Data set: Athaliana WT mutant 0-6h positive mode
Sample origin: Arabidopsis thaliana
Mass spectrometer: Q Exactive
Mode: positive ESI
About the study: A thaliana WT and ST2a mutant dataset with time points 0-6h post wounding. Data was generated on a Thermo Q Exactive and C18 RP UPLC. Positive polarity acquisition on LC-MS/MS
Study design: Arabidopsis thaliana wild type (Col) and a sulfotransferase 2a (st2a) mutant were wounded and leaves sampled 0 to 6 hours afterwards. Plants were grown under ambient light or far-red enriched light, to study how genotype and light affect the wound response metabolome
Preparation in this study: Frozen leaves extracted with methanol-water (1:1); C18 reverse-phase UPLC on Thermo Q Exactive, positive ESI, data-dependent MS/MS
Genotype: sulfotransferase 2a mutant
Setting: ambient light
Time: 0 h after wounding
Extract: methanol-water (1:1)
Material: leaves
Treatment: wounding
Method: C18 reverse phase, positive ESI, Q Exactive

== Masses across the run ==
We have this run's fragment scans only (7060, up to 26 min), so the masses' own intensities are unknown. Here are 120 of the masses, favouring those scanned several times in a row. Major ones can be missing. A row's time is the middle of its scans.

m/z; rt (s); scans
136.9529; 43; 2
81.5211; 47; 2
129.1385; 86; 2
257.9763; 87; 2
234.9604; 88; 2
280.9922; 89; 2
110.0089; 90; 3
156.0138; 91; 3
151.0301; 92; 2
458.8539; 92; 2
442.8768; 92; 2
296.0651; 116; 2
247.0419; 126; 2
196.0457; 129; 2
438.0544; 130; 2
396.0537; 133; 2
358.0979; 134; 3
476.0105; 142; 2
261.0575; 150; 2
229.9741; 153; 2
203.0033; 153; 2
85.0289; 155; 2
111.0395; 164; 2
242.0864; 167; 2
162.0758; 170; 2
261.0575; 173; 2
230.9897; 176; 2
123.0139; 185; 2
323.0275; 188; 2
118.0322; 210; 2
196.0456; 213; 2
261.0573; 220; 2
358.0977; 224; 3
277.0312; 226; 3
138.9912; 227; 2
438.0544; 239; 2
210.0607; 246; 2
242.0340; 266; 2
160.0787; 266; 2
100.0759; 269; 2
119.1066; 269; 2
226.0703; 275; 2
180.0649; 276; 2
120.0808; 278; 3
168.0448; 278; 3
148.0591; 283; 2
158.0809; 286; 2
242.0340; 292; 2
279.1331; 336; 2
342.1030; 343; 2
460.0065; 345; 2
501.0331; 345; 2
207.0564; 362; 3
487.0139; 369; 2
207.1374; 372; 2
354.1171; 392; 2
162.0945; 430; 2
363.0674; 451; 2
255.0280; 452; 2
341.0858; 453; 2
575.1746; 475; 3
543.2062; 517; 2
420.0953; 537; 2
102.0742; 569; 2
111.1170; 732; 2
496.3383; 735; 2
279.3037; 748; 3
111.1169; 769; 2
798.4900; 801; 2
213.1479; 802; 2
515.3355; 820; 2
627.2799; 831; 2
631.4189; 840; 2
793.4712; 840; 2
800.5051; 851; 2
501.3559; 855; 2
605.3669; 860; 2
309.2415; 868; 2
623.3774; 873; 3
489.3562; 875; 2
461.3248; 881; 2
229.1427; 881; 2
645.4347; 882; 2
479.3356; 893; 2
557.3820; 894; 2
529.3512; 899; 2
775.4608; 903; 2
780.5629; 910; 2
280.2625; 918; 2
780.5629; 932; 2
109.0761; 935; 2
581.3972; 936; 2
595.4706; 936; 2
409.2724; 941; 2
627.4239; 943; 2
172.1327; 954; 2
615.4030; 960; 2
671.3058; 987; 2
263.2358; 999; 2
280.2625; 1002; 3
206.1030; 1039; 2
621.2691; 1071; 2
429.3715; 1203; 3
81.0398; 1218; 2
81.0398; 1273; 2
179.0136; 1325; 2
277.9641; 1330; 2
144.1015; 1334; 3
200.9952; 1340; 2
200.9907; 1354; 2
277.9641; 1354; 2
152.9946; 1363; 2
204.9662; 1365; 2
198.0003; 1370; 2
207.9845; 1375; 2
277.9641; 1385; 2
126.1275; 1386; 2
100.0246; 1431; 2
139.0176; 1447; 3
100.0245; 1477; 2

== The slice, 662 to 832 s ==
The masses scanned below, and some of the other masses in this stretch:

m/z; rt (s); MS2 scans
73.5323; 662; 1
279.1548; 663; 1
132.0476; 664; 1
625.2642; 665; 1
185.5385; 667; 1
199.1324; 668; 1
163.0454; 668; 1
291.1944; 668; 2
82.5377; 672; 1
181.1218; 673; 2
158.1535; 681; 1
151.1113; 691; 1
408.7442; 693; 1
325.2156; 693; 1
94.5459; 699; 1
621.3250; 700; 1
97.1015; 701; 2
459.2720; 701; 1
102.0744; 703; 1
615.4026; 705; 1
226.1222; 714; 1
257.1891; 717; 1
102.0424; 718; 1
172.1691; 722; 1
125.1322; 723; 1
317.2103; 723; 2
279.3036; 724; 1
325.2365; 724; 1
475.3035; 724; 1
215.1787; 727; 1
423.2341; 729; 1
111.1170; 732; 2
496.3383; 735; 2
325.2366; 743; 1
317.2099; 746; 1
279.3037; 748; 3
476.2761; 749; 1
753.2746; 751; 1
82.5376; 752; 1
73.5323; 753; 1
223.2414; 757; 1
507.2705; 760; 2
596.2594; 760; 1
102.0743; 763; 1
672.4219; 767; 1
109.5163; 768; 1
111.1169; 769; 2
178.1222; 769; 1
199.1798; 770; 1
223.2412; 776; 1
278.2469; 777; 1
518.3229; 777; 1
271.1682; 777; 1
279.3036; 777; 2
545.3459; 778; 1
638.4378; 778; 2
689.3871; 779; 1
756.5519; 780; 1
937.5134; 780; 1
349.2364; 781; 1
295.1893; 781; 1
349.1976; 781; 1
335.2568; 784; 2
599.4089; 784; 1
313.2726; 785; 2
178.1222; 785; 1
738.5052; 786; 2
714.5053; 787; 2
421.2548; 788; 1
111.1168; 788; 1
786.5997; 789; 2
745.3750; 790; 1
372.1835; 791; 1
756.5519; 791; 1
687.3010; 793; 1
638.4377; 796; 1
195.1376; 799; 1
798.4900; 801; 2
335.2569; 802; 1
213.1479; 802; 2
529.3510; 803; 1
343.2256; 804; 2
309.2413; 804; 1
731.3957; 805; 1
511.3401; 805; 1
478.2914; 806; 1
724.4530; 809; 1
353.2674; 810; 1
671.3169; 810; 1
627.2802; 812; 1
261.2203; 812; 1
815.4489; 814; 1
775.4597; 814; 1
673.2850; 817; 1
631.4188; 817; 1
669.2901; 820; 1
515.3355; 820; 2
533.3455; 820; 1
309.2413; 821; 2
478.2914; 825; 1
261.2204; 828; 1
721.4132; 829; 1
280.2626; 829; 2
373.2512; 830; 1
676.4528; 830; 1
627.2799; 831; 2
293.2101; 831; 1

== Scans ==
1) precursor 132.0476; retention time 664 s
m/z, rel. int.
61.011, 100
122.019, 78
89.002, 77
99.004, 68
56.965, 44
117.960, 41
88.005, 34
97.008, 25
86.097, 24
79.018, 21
No confident match or formula.

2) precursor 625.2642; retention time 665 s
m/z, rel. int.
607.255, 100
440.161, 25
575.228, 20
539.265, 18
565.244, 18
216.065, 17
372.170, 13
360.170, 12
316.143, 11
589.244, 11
Mass differences fit C3H2O3 to 539.265. Likely formula C35H36N4O7 ([M+H]+, ion C35H37N4O7+). Likely class: Tetrapyrroles and derivatives.

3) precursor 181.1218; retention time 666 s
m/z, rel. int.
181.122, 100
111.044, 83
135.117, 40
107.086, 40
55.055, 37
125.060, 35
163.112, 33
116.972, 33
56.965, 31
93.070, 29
Mass differences fit H2O to 163.112, CH2O2 to 135.117, C4H8 to 125.060. Likely formula C11H16O2 ([M+H]+, ion C11H17O2+).

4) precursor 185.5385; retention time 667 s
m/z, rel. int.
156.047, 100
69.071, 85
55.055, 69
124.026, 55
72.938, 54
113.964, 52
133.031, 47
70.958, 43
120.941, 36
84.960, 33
Not annotated.

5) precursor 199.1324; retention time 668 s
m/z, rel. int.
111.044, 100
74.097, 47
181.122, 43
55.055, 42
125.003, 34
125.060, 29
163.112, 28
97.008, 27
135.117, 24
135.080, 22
Mass differences fit H2O to 181.122, 2 H2O to 163.112, CH2O2 + H2O to 135.117. Likely formula C11H18O3 ([M+H]+, ion C11H19O3+).

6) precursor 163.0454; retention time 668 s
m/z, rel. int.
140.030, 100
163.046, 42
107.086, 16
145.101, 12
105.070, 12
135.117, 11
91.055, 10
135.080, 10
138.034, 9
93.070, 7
By mass alone: 91.055 C7H7+.

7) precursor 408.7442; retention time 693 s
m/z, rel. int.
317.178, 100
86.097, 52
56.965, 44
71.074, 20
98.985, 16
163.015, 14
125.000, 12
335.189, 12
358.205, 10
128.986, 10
By mass alone: 86.097 C5H12N+.

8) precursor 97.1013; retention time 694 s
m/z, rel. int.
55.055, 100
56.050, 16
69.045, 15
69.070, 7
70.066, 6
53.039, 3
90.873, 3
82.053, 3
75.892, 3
Mass differences fit C3H6 to 55.055. By mass alone: 69.070 C5H9+, 55.055 C4H7+.

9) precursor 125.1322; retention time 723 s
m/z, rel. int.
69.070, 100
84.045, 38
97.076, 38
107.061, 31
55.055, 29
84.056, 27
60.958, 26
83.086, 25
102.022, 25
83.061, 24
Mass differences fit C3H6 to 83.086, C4H8 to 69.070. The ion is C9H17+.

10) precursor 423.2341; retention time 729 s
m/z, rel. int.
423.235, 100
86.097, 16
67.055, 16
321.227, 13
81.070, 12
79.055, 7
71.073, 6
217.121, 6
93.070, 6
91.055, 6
By mass alone: 93.070 C7H9+, 86.097 C5H12N+, 81.070 C6H9+, 79.055 C6H7+, 67.055 C5H7+.

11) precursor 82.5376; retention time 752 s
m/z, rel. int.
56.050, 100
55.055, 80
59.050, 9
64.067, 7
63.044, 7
Unknown.

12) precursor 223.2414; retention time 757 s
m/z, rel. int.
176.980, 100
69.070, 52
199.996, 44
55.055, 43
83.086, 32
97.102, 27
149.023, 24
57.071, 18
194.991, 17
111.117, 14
The ion is C16H31+.

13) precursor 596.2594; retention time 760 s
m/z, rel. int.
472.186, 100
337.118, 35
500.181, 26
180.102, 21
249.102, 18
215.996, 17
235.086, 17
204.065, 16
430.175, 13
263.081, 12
No annotation.

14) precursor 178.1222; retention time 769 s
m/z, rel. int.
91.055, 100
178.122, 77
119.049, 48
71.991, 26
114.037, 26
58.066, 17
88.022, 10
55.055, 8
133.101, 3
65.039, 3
The ion is C11H16NO+.
Structure candidates for C11H16NO [M]+, most likely first: trimethyl-(2-oxo-1-phenylethyl)azanium, C[N+](C)(C)C(C=O)c1ccccc1, p=0.09 | (4-formylphenyl)methyl-trimethylazanium, C[N+](C)(C)Cc1ccc(C=O)cc1, p=0.09 | trimethyl(phenacyl)azanium, C[N+](C)(C)CC(=O)c1ccccc1, p=0.07 | not listed, p=0.75

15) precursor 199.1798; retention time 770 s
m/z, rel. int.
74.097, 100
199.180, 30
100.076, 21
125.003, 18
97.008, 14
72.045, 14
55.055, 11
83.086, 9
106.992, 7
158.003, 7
Likely formula C11H22N2O ([M+H]+, ion C11H23N2O+). Likely class: Organic carbonic acids and derivatives.
Structure candidates for C11H22N2O [M+H]+, most likely first: 3-cyclohexyl-1,1-diethylurea, CCN(CC)C(=O)NC1CCCCC1, p=0.20 | not listed, p=0.80

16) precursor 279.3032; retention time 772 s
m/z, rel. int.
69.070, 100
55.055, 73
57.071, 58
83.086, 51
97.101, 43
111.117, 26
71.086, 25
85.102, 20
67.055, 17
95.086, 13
The ion is C20H39+.

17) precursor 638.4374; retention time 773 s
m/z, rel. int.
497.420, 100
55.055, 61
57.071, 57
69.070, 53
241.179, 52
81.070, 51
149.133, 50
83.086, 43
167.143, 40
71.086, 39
The ion is C32H65NO9P+. Likely class: Glycerophospholipids.

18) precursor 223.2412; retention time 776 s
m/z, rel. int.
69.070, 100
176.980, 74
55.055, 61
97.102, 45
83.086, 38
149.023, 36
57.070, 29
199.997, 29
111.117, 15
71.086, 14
The ion is C16H31+.

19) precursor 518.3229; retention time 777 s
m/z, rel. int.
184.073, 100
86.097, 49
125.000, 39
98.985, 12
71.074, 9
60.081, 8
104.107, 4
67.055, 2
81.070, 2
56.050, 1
Fragments are those of a lysophosphatidylcholine. Mass fits LPC 18:3, C26H48NO7P, as [M+H]+.

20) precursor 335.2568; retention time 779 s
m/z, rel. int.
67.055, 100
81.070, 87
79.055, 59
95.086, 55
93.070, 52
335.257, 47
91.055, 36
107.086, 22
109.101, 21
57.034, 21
The ion is C21H35O3+.

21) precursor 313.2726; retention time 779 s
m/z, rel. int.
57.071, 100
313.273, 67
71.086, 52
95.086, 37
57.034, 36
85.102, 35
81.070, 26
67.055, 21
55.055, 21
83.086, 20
The ion is C19H37O3+. Likely class: Glycerolipids.

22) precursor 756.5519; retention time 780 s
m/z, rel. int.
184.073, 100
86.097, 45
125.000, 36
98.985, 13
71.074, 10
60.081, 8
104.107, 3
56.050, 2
phosphatidylcholine; PC 34:3; C42H78NO8P; [M+H]+.

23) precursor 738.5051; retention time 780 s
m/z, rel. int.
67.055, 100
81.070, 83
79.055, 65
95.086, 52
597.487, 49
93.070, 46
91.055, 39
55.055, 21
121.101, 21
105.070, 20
PE 36:5, C41H72NO8P, [M+H]+; phosphatidylethanolamine by its class-specific fragments.

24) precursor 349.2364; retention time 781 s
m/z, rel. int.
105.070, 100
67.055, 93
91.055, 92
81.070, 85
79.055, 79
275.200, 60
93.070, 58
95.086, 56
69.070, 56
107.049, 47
The ion is C21H33O4+.

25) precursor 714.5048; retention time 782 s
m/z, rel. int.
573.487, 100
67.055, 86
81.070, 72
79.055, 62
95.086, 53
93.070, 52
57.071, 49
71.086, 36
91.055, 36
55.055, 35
The ion is C39H73NO8P+. Likely class: Glycerophospholipids.

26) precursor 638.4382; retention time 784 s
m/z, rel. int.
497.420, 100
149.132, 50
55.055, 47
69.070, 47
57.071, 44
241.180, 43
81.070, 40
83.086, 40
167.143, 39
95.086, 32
The ion is C32H65NO9P+. Likely class: Glycerophospholipids.

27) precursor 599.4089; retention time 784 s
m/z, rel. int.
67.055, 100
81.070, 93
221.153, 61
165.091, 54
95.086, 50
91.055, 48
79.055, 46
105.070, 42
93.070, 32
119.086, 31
The ion is C40H55O4+. Likely class: Prenol lipids.

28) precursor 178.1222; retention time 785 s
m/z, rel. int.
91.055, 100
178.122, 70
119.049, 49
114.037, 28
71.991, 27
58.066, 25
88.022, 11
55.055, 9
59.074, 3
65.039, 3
The ion is C11H16NO+.
Structure candidates for C11H16NO [M]+, most likely first: trimethyl-(2-oxo-1-phenylethyl)azanium, C[N+](C)(C)C(C=O)c1ccccc1, p=0.09 | (4-formylphenyl)methyl-trimethylazanium, C[N+](C)(C)Cc1ccc(C=O)cc1, p=0.09 | trimethyl(phenacyl)azanium, C[N+](C)(C)CC(=O)c1ccccc1, p=0.07 | not listed, p=0.75

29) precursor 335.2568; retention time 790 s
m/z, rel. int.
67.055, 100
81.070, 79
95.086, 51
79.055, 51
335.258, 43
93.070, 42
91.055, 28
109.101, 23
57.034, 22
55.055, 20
The ion is C21H35O3+.

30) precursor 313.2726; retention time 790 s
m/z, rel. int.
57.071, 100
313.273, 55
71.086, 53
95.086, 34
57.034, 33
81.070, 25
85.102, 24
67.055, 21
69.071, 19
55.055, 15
The ion is C19H37O3+. Likely class: Glycerolipids.

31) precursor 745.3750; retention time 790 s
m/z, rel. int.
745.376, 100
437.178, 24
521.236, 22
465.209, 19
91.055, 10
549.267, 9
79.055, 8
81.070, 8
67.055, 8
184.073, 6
By mass alone: 91.055 C7H7+, 81.070 C6H9+, 79.055 C6H7+, 67.055 C5H7+.

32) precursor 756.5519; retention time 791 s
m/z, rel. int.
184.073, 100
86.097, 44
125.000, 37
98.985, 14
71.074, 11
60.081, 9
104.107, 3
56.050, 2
Level 3: PC 34:3 | C42H78NO8P | [M+H]+.

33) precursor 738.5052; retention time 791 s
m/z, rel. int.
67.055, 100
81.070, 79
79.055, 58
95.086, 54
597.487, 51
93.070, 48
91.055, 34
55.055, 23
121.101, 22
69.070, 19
PE 36:5, C41H72NO8P, [M+H]+; phosphatidylethanolamine by its class-specific fragments.

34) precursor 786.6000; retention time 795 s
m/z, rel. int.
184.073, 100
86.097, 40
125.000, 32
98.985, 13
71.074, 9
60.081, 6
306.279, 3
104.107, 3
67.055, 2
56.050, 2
Lipid: PC 36:2 (C44H84NO8P, [M+H]+). Only the total of carbons and double bonds is known.

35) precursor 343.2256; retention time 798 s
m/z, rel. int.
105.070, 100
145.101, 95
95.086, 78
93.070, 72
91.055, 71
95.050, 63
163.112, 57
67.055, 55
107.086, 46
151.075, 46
The ion is C22H31O3+.

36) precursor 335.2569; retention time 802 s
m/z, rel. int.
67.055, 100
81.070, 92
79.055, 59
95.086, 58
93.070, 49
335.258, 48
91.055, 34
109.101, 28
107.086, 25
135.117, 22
The ion is C21H35O3+.

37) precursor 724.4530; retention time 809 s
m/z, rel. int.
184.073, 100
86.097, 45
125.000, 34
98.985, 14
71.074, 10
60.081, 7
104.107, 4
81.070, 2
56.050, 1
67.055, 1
By mass alone: 86.097 C5H12N+, 60.081 C3H10N+. Tentative formulas, best first: C39H67NO9P+, score 0.52. Top candidate: [M+H]+ of C39H66NO9P.

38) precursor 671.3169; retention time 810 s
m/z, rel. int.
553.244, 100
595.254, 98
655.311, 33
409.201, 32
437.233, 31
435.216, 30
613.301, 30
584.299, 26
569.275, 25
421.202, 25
Not annotated.

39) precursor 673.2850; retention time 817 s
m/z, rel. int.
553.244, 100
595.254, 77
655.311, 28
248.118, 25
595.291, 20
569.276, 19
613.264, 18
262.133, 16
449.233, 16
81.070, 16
Likely formula C35H44O13 ([M+H]+, ion C35H45O13+).
Structure candidates for C35H44O13 [M+H]+, most likely first: CC(=O)OC1CC2(O)C(OC(=O)c3ccccc3)C3C4(OC(C)=O)COC4CC(OC(C)=O)C3(C)C(O)C(OC(C)=O)C(=C1C)C2(C)C, p=0.21 | CC(=O)OC1CC2(O)C(OC(=O)c3ccccc3)C3C4(OC(C)=O)COC4CC(OC(C)=O)C3(C)C(OC(C)=O)C(O)C(=C1C)C2(C)C, p=0.04 | not listed, p=0.75

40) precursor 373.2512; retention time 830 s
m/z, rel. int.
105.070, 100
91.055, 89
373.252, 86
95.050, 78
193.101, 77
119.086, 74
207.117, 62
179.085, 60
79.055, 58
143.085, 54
By mass alone: 119.086 C9H11+, 105.070 C8H9+, 95.050 C6H7O+, 91.055 C7H7+, 79.055 C6H7+. Tentative formulas, best first: C27H33O+, score 0.81; C19H37N2O3S+, score 0.09.

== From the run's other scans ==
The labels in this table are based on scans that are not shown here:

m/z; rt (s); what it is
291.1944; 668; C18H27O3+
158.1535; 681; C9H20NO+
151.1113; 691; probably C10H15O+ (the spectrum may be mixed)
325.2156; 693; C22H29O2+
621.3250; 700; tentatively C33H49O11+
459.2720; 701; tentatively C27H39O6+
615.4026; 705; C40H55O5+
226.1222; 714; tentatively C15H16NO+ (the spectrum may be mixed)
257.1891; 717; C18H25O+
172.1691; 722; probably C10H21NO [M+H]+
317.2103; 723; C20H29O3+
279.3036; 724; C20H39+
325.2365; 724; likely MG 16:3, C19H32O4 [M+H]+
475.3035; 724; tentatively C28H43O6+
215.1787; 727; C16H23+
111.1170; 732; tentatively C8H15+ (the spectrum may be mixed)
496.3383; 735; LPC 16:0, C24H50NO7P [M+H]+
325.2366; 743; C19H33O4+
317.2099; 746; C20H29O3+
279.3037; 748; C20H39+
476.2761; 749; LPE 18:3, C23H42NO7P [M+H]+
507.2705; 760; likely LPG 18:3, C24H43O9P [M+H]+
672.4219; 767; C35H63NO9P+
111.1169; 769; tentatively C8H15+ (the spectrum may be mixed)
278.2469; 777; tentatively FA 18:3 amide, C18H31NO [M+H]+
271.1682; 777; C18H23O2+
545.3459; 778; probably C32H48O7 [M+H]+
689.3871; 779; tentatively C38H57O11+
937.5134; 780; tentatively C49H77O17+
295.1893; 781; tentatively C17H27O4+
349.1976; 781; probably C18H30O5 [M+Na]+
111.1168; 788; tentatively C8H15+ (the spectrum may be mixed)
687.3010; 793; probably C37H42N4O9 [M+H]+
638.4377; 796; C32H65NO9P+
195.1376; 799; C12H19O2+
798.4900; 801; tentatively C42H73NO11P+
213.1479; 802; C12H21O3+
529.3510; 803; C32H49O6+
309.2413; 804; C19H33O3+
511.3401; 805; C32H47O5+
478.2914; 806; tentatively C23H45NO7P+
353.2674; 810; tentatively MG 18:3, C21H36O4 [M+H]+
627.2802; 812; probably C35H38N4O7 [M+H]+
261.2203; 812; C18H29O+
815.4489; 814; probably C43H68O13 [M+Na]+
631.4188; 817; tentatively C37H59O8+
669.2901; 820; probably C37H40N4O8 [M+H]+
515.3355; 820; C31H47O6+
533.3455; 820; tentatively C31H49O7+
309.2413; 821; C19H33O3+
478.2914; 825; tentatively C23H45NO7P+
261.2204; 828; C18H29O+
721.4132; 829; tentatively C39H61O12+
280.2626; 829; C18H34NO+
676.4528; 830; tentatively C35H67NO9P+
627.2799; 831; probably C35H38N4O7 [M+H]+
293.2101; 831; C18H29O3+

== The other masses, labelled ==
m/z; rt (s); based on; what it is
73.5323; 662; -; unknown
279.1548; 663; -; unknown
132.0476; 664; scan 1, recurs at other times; unknown (perhaps background, or a peak's tail)
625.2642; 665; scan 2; probably C35H36N4O7 [M+H]+
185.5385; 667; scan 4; unknown
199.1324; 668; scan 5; probably C11H18O3 [M+H]+
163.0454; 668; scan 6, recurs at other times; unknown (perhaps background, or a peak's tail)
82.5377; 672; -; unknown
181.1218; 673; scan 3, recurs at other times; probably C11H16O2 [M+H]+ (perhaps background, or a peak's tail)
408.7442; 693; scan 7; unknown
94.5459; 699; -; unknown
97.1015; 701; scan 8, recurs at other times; unknown (perhaps background, or a peak's tail)
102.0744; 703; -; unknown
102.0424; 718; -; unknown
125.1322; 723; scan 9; probably C9H17+
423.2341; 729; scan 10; unknown
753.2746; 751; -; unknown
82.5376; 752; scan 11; unknown
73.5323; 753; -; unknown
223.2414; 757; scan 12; C16H31+
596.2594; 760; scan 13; unknown
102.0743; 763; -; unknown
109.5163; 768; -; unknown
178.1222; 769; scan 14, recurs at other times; C11H16NO+ (perhaps background, or a peak's tail)
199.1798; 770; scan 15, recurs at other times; probably C11H22N2O [M+H]+ (perhaps background, or a peak's tail)
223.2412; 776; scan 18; C16H31+
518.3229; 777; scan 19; LPC 18:3, C26H48NO7P [M+H]+
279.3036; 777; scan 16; C20H39+
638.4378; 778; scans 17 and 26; C32H65NO9P+
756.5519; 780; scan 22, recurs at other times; PC 34:3, C42H78NO8P [M+H]+ (perhaps background, or a peak's tail)
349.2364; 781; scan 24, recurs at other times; C21H33O4+ (perhaps background, or a peak's tail)
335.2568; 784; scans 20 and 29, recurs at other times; C21H35O3+ (perhaps background, or a peak's tail)
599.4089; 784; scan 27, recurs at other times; C40H55O4+ (perhaps background, or a peak's tail)
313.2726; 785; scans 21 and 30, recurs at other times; C19H37O3+ (perhaps background, or a peak's tail)
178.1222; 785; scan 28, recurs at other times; C11H16NO+ (perhaps background, or a peak's tail)
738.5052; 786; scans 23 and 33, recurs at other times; PE 36:5, C41H72NO8P [M+H]+ (perhaps background, or a peak's tail)
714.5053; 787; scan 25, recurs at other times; C39H73NO8P+ (perhaps background, or a peak's tail)
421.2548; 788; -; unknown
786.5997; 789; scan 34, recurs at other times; PC 36:2, C44H84NO8P [M+H]+ (perhaps background, or a peak's tail)
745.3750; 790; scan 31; unknown
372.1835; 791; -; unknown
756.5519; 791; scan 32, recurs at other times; PC 34:3, C42H78NO8P [M+H]+ (perhaps background, or a peak's tail)
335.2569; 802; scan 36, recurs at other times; C21H35O3+ (perhaps background, or a peak's tail)
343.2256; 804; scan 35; C22H31O3+
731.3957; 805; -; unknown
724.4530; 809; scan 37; unknown
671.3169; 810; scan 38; unknown
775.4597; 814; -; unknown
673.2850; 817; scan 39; probably C35H44O13 [M+H]+
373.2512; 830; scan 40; unknown